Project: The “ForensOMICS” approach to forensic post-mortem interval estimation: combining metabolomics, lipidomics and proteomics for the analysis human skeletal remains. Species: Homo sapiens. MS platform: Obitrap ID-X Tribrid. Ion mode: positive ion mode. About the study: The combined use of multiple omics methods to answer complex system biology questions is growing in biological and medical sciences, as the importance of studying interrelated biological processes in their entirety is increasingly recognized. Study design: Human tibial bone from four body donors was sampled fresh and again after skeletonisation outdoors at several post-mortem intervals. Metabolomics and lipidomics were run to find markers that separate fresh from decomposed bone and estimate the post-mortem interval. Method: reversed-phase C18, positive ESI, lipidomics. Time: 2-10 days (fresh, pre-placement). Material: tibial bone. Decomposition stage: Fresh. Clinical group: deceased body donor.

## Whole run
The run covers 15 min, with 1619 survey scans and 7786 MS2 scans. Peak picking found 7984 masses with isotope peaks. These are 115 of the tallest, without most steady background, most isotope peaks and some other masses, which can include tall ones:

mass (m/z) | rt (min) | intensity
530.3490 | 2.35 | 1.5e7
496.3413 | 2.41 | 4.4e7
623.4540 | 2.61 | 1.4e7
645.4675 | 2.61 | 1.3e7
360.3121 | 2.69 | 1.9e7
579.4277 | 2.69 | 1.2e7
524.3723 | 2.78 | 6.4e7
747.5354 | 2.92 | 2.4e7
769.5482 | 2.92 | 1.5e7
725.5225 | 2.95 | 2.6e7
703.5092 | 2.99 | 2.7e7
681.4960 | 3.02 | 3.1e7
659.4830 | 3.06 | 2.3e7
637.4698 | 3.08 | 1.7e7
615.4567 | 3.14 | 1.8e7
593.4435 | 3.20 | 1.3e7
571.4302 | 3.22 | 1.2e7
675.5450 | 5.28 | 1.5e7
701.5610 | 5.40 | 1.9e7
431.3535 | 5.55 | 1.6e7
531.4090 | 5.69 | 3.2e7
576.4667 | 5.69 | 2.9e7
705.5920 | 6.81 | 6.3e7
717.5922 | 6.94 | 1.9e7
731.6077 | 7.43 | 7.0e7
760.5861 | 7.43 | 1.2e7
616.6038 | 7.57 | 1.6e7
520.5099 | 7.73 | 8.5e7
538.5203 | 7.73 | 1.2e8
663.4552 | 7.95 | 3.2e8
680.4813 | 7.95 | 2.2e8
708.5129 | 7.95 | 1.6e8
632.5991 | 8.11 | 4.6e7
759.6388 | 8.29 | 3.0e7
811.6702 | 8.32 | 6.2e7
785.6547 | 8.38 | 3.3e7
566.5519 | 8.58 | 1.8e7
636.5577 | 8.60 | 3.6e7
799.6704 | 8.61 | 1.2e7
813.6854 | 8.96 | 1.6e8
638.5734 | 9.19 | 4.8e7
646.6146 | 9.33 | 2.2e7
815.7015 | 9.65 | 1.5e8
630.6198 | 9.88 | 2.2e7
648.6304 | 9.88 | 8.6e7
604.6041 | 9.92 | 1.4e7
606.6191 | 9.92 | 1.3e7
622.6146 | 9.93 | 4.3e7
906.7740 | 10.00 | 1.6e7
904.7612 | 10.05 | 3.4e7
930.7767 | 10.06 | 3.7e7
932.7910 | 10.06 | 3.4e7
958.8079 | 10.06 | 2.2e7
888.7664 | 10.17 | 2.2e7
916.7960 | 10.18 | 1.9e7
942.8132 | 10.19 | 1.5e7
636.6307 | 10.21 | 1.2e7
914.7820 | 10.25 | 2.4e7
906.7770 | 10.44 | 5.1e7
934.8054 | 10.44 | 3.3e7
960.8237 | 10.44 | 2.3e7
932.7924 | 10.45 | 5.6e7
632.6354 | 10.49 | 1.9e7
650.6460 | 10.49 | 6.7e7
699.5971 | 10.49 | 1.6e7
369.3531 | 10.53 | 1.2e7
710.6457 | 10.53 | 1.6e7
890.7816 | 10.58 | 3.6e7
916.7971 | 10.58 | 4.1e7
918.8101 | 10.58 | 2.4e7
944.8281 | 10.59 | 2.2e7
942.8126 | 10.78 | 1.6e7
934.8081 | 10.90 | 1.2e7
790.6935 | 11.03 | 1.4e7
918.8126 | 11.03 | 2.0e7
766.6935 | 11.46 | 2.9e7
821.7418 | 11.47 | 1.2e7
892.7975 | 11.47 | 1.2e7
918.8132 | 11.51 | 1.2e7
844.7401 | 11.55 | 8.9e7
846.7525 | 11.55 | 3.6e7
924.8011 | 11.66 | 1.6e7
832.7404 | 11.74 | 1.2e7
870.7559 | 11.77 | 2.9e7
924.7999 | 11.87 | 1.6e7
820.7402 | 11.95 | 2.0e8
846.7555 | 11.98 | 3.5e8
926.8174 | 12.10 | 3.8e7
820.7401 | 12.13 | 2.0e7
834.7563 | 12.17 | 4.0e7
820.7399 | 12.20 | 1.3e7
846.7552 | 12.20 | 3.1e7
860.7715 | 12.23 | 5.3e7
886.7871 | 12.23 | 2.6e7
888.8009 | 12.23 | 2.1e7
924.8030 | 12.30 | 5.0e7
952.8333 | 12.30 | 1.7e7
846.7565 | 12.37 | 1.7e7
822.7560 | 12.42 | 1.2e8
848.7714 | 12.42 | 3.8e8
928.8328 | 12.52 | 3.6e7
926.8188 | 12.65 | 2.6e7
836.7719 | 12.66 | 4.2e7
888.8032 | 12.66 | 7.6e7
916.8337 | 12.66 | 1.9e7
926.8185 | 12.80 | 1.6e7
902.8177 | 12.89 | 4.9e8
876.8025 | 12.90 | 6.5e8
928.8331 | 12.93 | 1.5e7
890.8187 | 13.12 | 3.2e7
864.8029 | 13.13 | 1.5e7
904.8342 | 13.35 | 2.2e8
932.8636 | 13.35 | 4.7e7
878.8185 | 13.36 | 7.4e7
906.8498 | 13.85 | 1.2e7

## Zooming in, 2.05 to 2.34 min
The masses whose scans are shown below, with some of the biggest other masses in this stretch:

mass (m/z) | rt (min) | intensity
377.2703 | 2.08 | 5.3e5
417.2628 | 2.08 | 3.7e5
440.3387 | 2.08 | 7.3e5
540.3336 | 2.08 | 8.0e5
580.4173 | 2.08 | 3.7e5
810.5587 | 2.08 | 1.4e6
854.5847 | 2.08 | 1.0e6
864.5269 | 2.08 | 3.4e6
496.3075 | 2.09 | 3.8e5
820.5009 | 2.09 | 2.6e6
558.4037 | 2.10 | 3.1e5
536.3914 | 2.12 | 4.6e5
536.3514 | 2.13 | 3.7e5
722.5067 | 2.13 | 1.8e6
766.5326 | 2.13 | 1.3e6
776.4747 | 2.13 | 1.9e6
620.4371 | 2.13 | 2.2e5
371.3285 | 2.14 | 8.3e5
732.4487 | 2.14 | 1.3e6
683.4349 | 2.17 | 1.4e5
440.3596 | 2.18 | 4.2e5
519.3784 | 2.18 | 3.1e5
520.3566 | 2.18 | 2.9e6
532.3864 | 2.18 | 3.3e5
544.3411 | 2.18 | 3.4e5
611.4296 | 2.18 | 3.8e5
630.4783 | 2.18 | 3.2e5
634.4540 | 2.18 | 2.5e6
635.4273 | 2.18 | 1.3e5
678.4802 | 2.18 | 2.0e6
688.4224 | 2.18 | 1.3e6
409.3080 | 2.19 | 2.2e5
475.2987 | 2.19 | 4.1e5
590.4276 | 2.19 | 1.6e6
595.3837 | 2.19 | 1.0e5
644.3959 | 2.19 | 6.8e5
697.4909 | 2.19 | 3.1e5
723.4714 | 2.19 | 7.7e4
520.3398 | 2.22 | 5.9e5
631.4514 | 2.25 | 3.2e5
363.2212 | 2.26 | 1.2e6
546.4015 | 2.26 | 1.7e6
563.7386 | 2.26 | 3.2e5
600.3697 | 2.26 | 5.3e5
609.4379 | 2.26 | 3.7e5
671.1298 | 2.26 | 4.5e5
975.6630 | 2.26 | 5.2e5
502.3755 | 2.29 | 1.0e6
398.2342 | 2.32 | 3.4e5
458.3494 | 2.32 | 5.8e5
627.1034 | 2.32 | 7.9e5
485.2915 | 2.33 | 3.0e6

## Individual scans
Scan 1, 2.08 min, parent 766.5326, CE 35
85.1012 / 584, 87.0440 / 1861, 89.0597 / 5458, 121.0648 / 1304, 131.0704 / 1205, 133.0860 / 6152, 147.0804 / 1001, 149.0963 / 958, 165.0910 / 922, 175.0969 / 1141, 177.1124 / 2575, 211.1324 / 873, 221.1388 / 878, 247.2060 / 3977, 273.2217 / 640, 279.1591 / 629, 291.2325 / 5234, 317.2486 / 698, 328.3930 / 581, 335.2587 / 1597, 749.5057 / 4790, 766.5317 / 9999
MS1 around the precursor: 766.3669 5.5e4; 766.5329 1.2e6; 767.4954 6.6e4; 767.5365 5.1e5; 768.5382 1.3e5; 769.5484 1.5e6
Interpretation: Tentative composition C39H76NO13+. Estimated probability 0.59.
Chance of each structure for C39H72O13 [M+NH4]+:
- CCCCCCCCCc1ccc(OCCOCCOCCOCCOCCOCCOCCOCCOCCOCCOCCOCCO)cc1 (0.48)
- none of these (0.52)
Peak formulas, by exact mass:
- 85.1012: C6H13+
- 87.0440: C4H7O2+
- 89.0597: C4H9O2+
- 121.0648: C8H9O+
- 131.0704: C6H11O3+
- 147.0804: C10H11O+
- 149.0963: C10H13O+
- 165.0910: C10H13O2+
- 175.0969: C8H15O4+
- 177.1124: C8H17O4+
- 211.1324: C12H19O3+
- 221.1388: C10H21O5+
- 247.2060: C17H27O+
- 273.2217: C19H29O+
- 279.1591: C16H23O4+
- 291.2325: C19H31O2+
- 317.2486: C21H33O2+
- 335.2587: C21H35O3+
- 749.5057: C39H73O13+
- 766.5317: C39H76NO13+ precursor

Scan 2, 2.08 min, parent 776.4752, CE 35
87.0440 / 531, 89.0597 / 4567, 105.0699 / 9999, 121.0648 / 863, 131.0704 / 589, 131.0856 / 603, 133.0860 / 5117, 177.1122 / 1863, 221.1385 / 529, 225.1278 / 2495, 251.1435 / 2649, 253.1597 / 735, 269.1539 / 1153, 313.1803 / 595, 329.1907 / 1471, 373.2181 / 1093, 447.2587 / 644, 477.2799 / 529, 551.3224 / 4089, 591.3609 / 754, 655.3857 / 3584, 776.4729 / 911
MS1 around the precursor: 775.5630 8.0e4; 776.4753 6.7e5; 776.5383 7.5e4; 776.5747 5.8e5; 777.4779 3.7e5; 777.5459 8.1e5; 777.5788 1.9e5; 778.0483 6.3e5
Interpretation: Small ions: 131.0856 C10H11+, 131.0704 C6H11O3+, 121.0648 C8H9O+, 105.0699 C8H9+, 89.0597 C4H9O2+, 87.0440 C4H7O2+. Possible markers: 89.0597 (polyethylene glycol unit). The spectrum may be mixed.

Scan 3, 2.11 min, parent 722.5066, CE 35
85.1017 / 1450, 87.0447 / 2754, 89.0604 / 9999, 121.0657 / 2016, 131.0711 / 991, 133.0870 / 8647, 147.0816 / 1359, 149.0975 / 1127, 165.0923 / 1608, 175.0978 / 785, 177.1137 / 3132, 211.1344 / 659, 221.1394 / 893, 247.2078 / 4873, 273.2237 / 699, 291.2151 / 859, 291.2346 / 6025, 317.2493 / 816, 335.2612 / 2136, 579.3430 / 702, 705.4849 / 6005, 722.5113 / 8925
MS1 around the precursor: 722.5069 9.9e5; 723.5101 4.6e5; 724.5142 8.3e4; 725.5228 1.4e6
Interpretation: Small ions: 89.0604 C4H9O2+, 87.0447 C4H7O2+, 85.1017 C6H13+. Possible markers: 89.0604 (polyethylene glycol unit).

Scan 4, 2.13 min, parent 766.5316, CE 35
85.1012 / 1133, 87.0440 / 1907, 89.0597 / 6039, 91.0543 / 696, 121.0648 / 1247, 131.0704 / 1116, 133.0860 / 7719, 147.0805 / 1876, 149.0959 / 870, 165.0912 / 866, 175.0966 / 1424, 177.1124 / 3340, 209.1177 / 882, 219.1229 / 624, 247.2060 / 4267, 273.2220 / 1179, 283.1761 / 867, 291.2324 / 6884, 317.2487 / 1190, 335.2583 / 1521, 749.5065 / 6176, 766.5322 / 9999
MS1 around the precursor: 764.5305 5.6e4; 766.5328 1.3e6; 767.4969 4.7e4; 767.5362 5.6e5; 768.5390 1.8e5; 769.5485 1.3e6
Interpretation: Tentative composition C39H76NO13+. Estimated probability 0.59.
Chance of each structure for C39H72O13 [M+NH4]+:
- CCCCCCCCCc1ccc(OCCOCCOCCOCCOCCOCCOCCOCCOCCOCCOCCOCCO)cc1 (0.48)
- none of these (0.52)
Peak formulas, by exact mass:
- 85.1012: C6H13+
- 87.0440: C4H7O2+
- 89.0597: C4H9O2+
- 91.0543: C7H7+
- 121.0648: C8H9O+
- 131.0704: C6H11O3+
- 147.0805: C10H11O+
- 149.0959: C10H13O+
- 165.0912: C10H13O2+
- 175.0966: C8H15O4+
- 177.1124: C8H17O4+
- 209.1177: C12H17O3+
- 219.1229: C10H19O5+
- 247.2060: C17H27O+
- 273.2220: C19H29O+
- 283.1761: C12H27O7+
- 291.2324: C19H31O2+
- 317.2487: C21H33O2+
- 335.2583: C21H35O3+
- 749.5065: C39H73O13+
- 766.5322: C39H76NO13+ precursor

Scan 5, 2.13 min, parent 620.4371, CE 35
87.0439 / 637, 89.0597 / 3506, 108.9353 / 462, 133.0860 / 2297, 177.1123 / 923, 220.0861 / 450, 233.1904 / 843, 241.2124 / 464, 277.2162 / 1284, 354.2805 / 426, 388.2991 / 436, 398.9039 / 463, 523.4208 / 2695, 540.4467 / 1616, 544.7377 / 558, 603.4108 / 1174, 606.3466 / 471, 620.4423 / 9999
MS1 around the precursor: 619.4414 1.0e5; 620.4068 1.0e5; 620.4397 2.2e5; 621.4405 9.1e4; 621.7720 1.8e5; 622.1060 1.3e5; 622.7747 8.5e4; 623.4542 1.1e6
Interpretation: Losses from the precursor: NH3 to 603.4108. Small ions: 89.0597 C4H9O2+, 87.0439 C4H7O2+. Possible markers: 89.0597 (polyethylene glycol unit).

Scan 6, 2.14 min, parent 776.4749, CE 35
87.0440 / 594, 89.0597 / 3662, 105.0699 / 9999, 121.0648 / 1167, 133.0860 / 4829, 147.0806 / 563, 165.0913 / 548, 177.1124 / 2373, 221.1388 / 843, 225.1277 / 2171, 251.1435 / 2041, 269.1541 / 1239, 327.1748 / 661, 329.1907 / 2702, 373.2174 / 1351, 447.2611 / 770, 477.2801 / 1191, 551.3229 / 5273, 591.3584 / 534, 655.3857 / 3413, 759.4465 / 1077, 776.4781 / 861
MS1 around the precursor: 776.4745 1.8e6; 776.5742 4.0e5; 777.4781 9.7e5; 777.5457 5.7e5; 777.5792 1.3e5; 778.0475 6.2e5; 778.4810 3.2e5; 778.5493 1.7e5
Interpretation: Losses from the precursor: NH3 to 759.4465. Small ions: 165.0913 C10H13O2+, 121.0648 C8H9O+, 105.0699 C8H9+, 89.0597 C4H9O2+, 87.0440 C4H7O2+. Possible markers: 89.0597 (polyethylene glycol unit).

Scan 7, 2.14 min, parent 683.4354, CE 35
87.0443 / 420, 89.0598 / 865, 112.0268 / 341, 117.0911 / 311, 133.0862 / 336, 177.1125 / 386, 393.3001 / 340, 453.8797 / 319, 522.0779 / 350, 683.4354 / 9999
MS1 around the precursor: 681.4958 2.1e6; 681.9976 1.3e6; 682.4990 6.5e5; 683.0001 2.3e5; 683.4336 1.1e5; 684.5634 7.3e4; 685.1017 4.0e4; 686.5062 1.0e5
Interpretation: C35H64NaO11+; most likely C35H64O11 as [M+Na]+. No structure assigned. Another ion of the same compound would help confirm this. Estimated probability 0.77. The spectrum may be mixed.
Peak formulas, by exact mass:
- 87.0443: C4H7O2+
- 89.0598: C4H9O2+
- 117.0911: C6H13O2+
- 177.1125: C8H17O4+
- 393.3001: C24H41O4+
- 683.4354: C35H64NaO11+ precursor

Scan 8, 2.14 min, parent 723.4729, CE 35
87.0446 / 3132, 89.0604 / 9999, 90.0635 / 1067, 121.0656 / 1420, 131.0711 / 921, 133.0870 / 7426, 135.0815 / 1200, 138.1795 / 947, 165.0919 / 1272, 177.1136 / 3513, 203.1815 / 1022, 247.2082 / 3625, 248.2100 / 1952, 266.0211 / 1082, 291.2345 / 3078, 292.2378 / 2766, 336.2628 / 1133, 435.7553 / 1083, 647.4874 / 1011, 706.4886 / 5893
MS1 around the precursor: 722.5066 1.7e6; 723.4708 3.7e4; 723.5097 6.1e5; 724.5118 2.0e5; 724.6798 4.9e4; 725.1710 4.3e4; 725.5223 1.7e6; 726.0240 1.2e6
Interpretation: Small ions: 89.0604 C4H9O2+, 87.0446 C4H7O2+. Possible markers: 89.0604 (polyethylene glycol unit). The spectrum may be mixed.

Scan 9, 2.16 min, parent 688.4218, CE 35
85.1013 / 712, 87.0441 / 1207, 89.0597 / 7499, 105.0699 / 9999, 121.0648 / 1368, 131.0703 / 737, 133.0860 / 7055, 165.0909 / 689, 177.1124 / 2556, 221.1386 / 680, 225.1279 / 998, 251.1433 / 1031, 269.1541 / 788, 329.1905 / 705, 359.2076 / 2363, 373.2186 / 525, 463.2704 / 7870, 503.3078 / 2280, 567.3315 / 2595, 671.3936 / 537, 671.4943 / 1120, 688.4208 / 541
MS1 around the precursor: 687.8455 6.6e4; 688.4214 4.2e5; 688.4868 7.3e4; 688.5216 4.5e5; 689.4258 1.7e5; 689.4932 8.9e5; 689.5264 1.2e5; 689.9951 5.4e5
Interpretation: Small ions: 131.0703 C6H11O3+, 121.0648 C8H9O+, 105.0699 C8H9+, 89.0597 C4H9O2+, 87.0441 C4H7O2+, 85.1013 C6H13+. Possible markers: 89.0597 (polyethylene glycol unit). The spectrum may be mixed.

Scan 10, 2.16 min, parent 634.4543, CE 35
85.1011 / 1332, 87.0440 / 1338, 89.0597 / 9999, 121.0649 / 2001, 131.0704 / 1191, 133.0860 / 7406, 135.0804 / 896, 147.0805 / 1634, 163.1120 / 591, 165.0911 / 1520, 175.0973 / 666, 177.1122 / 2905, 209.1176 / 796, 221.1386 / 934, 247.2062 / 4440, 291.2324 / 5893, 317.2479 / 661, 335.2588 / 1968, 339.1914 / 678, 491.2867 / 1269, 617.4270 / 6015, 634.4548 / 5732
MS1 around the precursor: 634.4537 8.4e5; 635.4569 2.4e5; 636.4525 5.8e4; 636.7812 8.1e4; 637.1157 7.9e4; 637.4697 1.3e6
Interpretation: Formula C33H60O10, ion [M+NH4]+. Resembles Nonoxynol-9 (CCCCCCCCCc1ccc(OCCOCCOCCOCCOCCOCCOCCOCCOCCO)cc1) but not peak for peak; possibly an isomer.
Peak formulas, by exact mass:
- 85.1011: C6H13+
- 87.0440: C4H7O2+
- 89.0597: C4H9O2+
- 121.0649: C8H9O+
- 131.0704: C6H11O3+
- 135.0804: C9H11O+
- 147.0805: C10H11O+
- 163.1120: C11H15O+
- 165.0911: C10H13O2+
- 175.0973: C8H15O4+
- 177.1122: C8H17O4+
- 209.1176: C12H17O3+
- 221.1386: C10H21O5+
- 247.2062: C17H27O+
- 291.2324: C19H31O2+
- 335.2588: C21H35O3+
- 491.2867: C24H43O10+
- 617.4270: C33H61O10+
- 634.4548: C33H64NO10+ precursor

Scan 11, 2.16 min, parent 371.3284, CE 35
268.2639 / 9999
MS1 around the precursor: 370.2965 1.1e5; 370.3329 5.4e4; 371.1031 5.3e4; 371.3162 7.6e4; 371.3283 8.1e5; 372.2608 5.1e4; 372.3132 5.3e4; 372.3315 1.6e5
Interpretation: Ion formula C21H43N2O3+; adduct and structure open. Estimated probability 1.00.
Peak formulas, by exact mass:
- 268.2639: C17H34NO+

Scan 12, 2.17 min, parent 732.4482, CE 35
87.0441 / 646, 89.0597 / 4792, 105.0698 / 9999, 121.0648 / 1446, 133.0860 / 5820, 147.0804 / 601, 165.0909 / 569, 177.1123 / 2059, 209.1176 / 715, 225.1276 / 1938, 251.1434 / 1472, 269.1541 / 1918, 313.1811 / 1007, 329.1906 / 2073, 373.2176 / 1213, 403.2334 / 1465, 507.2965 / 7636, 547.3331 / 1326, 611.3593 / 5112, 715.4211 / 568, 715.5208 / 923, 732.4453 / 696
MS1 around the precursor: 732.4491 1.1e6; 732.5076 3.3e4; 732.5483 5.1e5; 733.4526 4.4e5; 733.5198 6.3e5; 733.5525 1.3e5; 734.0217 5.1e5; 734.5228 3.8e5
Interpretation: Small ions: 121.0648 C8H9O+, 105.0698 C8H9+, 89.0597 C4H9O2+, 87.0441 C4H7O2+. Possible markers: 89.0597 (polyethylene glycol unit).

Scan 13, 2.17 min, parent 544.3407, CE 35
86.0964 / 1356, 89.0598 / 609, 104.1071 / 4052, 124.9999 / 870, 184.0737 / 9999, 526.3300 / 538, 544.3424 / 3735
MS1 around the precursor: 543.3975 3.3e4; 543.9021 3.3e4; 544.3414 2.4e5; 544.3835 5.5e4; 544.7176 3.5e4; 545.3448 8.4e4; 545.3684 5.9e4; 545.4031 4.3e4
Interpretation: Fragments are those of a lysophosphatidylcholine. Mass fits LPC 20:4, C28H50NO7P, as [M+H]+.
Peak formulas, by exact mass:
- 86.0964: C5H12N+
- 104.1071: C5H14NO+
- 124.9999: C2H6O4P+
- 184.0737: C5H15NO4P+
- 526.3300: C28H49NO6P+
- 544.3424: C28H51NO7P+ precursor

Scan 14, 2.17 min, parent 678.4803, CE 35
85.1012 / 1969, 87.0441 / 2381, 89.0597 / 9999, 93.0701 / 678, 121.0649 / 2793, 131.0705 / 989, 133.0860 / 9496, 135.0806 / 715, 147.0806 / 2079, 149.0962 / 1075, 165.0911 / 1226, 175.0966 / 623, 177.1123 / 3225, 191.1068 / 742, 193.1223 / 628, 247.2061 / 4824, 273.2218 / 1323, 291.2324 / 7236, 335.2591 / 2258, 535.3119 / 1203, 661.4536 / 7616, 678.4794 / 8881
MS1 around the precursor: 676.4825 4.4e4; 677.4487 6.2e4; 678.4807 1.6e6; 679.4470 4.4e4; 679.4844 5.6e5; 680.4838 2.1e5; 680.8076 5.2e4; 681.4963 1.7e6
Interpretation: Elutes with scan 7, and the two masses fit one molecule, C35H64O11, as [M+Na]+ there and [M+NH4]+ here. [M+NH4]+ of C35H64O11; a weak lead is CCCCCCCCCc1ccc(OCCOCCOCCOCCOCCOCCOCCOCCOCCOCCO)cc1 or something close to it. Estimated probability 0.52.
Chance of each structure for C35H64O11 [M+NH4]+:
- CCCCCCCCCc1ccc(OCCOCCOCCOCCOCCOCCOCCOCCOCCOCCO)cc1 (0.18)
- CCCCCCC(C)(C)c1ccc(OCCOCCOCCOCCOCCOCCOCCOCCOCCOCCO)cc1 (0.14)
- CC(C)CC(C)CC(C)c1ccc(OCCOCCOCCOCCOCCOCCOCCOCCOCCOCCO)cc1 (0.06)
- none of these (0.62)
Peak formulas, by exact mass:
- 85.1012: C6H13+
- 87.0441: C4H7O2+
- 89.0597: C4H9O2+
- 93.0701: C7H9+
- 121.0649: C8H9O+
- 131.0705: C6H11O3+
- 135.0806: C9H11O+
- 147.0806: C10H11O+
- 149.0962: C10H13O+
- 165.0911: C10H13O2+
- 175.0966: C8H15O4+
- 177.1123: C8H17O4+
- 191.1068: C12H15O2+
- 193.1223: C12H17O2+
- 247.2061: C17H27O+
- 273.2218: C19H29O+
- 291.2324: C19H31O2+
- 335.2591: C21H35O3+
- 535.3119: C26H47O11+
- 661.4536: C35H65O11+
- 678.4794: C35H68NO11+ precursor

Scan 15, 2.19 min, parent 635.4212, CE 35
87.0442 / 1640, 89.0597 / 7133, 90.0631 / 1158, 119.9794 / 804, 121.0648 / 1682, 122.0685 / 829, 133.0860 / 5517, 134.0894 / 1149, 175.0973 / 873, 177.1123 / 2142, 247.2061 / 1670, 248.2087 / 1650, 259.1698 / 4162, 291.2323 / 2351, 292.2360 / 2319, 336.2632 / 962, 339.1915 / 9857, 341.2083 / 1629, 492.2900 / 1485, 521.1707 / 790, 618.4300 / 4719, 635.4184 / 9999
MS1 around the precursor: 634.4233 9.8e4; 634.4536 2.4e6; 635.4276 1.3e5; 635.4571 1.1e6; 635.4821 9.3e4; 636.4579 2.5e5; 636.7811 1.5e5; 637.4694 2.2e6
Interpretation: Small ions: 121.0648 C8H9O+, 89.0597 C4H9O2+, 87.0442 C4H7O2+. Possible markers: 89.0597 (polyethylene glycol unit).

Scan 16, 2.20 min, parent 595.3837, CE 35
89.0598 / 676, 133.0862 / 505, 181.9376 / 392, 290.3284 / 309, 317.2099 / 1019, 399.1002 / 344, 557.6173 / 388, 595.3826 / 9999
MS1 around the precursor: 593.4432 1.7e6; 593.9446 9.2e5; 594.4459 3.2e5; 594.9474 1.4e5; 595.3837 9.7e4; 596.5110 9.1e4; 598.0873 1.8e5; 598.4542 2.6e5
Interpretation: [M+Na]+ of C31H56O9; a weak lead is CCCCCCCCCc1ccc(OCCOCCOCCOCCOCCOCCOCCOCCO)cc1 or something close to it. Another ion of the same compound would help confirm this. Estimated probability 0.51. The spectrum may be mixed.
Peak formulas, by exact mass:
- 317.2099: C18H30NaO3+
- 595.3826: C31H56NaO9+ precursor

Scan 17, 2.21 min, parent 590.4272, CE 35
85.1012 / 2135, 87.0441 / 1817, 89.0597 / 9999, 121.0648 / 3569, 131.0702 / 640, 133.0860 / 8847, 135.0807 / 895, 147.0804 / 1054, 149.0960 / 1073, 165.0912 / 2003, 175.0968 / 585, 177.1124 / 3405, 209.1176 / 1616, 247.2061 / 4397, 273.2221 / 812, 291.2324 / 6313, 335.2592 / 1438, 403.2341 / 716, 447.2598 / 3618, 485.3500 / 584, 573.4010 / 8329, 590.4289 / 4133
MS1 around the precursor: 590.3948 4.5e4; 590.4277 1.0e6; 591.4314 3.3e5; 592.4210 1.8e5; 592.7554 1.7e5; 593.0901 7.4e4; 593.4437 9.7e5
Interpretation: Comes out with scan 16, and together they fit one molecule, C31H56O9, as [M+Na]+ there and [M+NH4]+ here. [M+NH4]+ of C31H56O9; a weak lead is CCCCCCCCCc1ccc(OCCOCCOCCOCCOCCOCCOCCOCCO)cc1 or something close to it. Estimated probability 0.52.
Chance of each structure for C31H56O9 [M+NH4]+:
- CCCCCCCCCc1ccc(OCCOCCOCCOCCOCCOCCOCCOCCO)cc1 (0.42)
- CCCCCCC(C)(C)c1ccc(OCCOCCOCCOCCOCCOCCOCCOCCO)cc1 (0.07)
- CCC(C)CCC(CC)c1ccc(OCCOCCOCCOCCOCCOCCOCCOCCO)cc1 (0.03)
- none of these (0.48)
Peak formulas, by exact mass:
- 85.1012: C6H13+
- 87.0441: C4H7O2+
- 121.0648: C8H9O+
- 131.0702: C6H11O3+
- 135.0807: C9H11O+
- 147.0804: C10H11O+
- 149.0960: C10H13O+
- 165.0912: C10H13O2+
- 175.0968: C8H15O4+
- 209.1176: C12H17O3+
- 247.2061: C17H27O+
- 273.2221: C19H29O+
- 291.2324: C19H31O2+
- 403.2341: C20H35O8+
- 447.2598: C22H39O9+
- 573.4010: C31H57O9+
- 590.4289: C31H60NO9+ precursor

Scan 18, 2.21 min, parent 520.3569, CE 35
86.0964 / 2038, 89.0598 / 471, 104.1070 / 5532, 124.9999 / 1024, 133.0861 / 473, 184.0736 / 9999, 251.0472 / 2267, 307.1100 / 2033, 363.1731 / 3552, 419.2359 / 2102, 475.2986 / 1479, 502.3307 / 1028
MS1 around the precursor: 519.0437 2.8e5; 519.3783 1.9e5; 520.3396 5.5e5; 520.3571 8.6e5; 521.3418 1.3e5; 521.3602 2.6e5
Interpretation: Tentative composition C30H51NO4P+. This scan alone may not settle the call. Estimated probability 0.73.
Peak formulas, by exact mass:
- 124.9999: C2H6O4P+
- 184.0736: C5H15NO4P+
- 251.0472: C12H12O4P+
- 307.1100: C16H20O4P+
- 363.1731: C20H28O4P+
- 419.2359: C24H36O4P+
- 475.2986: C28H44O4P+

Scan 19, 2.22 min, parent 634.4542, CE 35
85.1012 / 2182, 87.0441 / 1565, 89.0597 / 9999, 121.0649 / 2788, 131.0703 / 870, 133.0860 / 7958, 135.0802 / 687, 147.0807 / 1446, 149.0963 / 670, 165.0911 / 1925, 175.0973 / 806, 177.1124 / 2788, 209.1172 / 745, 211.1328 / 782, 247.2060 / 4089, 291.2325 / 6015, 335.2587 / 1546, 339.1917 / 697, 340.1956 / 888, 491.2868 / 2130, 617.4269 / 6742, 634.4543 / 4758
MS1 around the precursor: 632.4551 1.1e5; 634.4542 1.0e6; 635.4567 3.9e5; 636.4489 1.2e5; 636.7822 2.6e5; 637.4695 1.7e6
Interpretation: [M+NH4]+ of C33H60O10. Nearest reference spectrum Nonoxynol-9, CCCCCCCCCc1ccc(OCCOCCOCCOCCOCCOCCOCCOCCOCCO)cc1; the fit is partial, so an isomer is as likely.
Peak formulas, by exact mass:
- 85.1012: C6H13+
- 87.0441: C4H7O2+
- 89.0597: C4H9O2+
- 121.0649: C8H9O+
- 131.0703: C6H11O3+
- 135.0802: C9H11O+
- 147.0807: C10H11O+
- 149.0963: C10H13O+
- 165.0911: C10H13O2+
- 175.0973: C8H15O4+
- 177.1124: C8H17O4+
- 209.1172: C12H17O3+
- 211.1328: C12H19O3+
- 247.2060: C17H27O+
- 291.2325: C19H31O2+
- 335.2587: C21H35O3+
- 491.2868: C24H43O10+
- 617.4269: C33H61O10+
- 634.4543: C33H64NO10+ precursor

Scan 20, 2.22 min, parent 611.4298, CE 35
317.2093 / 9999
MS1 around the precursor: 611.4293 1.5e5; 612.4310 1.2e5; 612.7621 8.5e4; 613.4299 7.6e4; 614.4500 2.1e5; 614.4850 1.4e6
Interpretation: Tentative composition C36H60NaO6+. Another ion of the same compound would help confirm this. Estimated probability 0.55.
Peak formulas, by exact mass:
- 317.2093: C18H30NaO3+

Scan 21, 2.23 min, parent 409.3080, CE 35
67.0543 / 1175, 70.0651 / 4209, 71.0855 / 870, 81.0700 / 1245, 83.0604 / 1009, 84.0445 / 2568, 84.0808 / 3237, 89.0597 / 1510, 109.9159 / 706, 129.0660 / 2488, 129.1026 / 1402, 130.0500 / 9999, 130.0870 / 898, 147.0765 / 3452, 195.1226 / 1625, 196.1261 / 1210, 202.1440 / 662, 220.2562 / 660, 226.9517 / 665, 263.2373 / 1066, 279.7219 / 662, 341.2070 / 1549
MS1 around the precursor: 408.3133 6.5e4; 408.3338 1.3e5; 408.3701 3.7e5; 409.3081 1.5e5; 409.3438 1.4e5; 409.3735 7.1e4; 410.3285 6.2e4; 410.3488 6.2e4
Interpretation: C23H41N2O4+; most likely C23H40N2O4 as [M+H]+. No structure assigned. This scan alone may not settle the call. Estimated probability 0.86. The spectrum may be mixed.
Peak formulas, by exact mass:
- 67.0543: C5H7+
- 70.0651: C4H8N+
- 71.0855: C5H11+
- 81.0700: C6H9+
- 83.0604: C4H7N2+
- 84.0445: C4H6NO+
- 84.0808: C5H10N+
- 129.0660: C5H9N2O2+
- 129.1026: C6H13N2O+
- 130.0500: C5H8NO3+
- 130.0870: C6H12NO2+
- 147.0765: C5H11N2O3+
- 202.1440: C10H20NO3+
- 263.2373: C18H31O+

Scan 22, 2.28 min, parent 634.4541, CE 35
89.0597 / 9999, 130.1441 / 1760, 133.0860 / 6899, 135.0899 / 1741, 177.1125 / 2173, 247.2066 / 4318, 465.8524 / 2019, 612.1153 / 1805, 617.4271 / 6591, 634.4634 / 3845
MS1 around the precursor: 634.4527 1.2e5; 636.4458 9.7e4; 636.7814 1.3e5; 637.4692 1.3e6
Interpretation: C33H60O10, seen as [M+NH4]+; assigned to Nonoxynol-9, CCCCCCCCCc1ccc(OCCOCCOCCOCCOCCOCCOCCOCCOCCO)cc1. Estimated probability 0.96.
Chance of each structure for C33H60O10 [M+NH4]+:
- Nonoxynol-9, CCCCCCCCCc1ccc(OCCOCCOCCOCCOCCOCCOCCOCCOCCO)cc1 (0.96)
- none of these (0.04)
Peak formulas, by exact mass:
- 89.0597: C4H9O2+ (piece *CCOCCO)
- 177.1125: C8H17O4+ (piece *CCOCCOCCOCCO)
- 247.2066: C17H27O+ (piece *CCOc1ccc(CCCCCCCCC)cc1)
- 617.4271: C33H61O10+

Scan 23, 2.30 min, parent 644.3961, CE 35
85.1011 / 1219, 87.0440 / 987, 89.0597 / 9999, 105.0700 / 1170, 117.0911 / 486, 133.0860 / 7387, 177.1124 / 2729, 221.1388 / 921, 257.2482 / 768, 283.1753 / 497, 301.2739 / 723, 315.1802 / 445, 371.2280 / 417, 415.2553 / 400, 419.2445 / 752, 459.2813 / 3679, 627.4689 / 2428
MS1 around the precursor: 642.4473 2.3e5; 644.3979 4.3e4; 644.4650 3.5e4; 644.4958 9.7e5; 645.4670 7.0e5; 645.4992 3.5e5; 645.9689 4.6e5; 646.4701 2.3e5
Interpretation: Small ions: 105.0700 C8H9+, 89.0597 C4H9O2+, 87.0440 C4H7O2+, 85.1011 C6H13+. Possible markers: 89.0597 (polyethylene glycol unit). The spectrum may be mixed.

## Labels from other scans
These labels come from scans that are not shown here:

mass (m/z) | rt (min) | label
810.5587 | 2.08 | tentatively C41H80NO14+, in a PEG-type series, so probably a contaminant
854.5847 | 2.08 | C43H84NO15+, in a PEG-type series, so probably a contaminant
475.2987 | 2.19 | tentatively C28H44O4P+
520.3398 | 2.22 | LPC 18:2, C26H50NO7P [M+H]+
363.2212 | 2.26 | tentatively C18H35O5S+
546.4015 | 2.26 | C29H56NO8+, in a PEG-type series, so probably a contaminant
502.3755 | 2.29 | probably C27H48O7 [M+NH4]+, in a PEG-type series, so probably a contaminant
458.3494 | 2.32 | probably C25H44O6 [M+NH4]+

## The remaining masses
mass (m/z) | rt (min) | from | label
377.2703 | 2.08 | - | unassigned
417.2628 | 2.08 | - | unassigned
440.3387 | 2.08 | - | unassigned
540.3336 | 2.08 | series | probably a PEG-type polymer or detergent, in a series 44.026 Da apart in neutral mass
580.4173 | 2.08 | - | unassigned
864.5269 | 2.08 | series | probably a PEG-type polymer or detergent, in a series 44.026 Da apart in neutral mass
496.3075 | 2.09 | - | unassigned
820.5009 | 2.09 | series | probably a PEG-type polymer or detergent, in a series 44.026 Da apart in neutral mass
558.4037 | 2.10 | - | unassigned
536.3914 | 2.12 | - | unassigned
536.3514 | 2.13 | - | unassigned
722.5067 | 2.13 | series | probably a PEG-type polymer or detergent, in a series 44.026 Da apart in neutral mass
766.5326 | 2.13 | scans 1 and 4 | tentatively C39H76NO13+, in a PEG-type series, so probably a contaminant
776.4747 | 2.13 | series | probably a PEG-type polymer or detergent, in a series 44.026 Da apart in neutral mass
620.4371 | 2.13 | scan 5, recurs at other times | unassigned (perhaps background, or a peak's tail)
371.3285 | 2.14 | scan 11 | C21H43N2O3+
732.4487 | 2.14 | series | probably a PEG-type polymer or detergent, in a series 44.026 Da apart in neutral mass
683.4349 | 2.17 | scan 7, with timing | probably [M+Na]+ of the molecule that gives 678.4802 (C35H64O11), usually a lab contaminant
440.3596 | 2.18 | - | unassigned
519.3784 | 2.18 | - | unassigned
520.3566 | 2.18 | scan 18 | tentatively C30H51NO4P+
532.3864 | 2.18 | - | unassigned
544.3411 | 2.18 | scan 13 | LPC 20:4, C28H50NO7P [M+H]+
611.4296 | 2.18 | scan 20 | tentatively C36H60NaO6+
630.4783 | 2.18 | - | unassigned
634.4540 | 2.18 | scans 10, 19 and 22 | Nonoxynol-9, C33H60O10 [M+NH4]+, usually a lab contaminant
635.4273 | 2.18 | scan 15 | unassigned
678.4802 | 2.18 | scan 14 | tentatively CCCCCCCCCc1ccc(OCCOCCOCCOCCOCCOCCOCCOCCOCCOCCO)cc1 or an isomer, C35H64O11 [M+NH4]+, usually a lab contaminant
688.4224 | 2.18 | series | probably a PEG-type polymer or detergent, in a series 44.026 Da apart in neutral mass
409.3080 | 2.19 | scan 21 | probably C23H40N2O4 [M+H]+ (the spectrum may be mixed)
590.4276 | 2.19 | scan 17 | tentatively CCCCCCCCCc1ccc(OCCOCCOCCOCCOCCOCCOCCOCCO)cc1 or an isomer, C31H56O9 [M+NH4]+, usually a lab contaminant
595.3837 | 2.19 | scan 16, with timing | probably [M+Na]+ of the molecule that gives 590.4276 (tentatively CCCCCCCCCc1ccc(OCCOCCOCCOCCOCCOCCOCCOCCO)cc1 or an isomer), usually a lab contaminant
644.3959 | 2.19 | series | probably a PEG-type polymer or detergent, in a series 44.026 Da apart in neutral mass
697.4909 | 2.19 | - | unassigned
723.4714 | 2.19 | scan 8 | unassigned
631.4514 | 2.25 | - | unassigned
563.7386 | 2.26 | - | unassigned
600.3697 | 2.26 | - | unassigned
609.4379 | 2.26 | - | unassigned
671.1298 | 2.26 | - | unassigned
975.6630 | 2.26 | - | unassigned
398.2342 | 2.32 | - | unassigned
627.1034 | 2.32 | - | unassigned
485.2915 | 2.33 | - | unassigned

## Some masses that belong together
- At 2.18 min, 2 masses probably come from one molecule, tentatively CCCCCCCCCc1ccc(OCCOCCOCCOCCOCCOCCOCCOCCOCCOCCO)cc1 or an isomer (C35H64O11), usually a lab contaminant: 678.4802 [M+NH4]+ and 683.4349 [M+Na]+.
- At 2.19 min, 2 masses probably come from one molecule, tentatively CCCCCCCCCc1ccc(OCCOCCOCCOCCOCCOCCOCCOCCO)cc1 or an isomer (C31H56O9), usually a lab contaminant: 590.4276 [M+NH4]+ and 595.3837 [M+Na]+.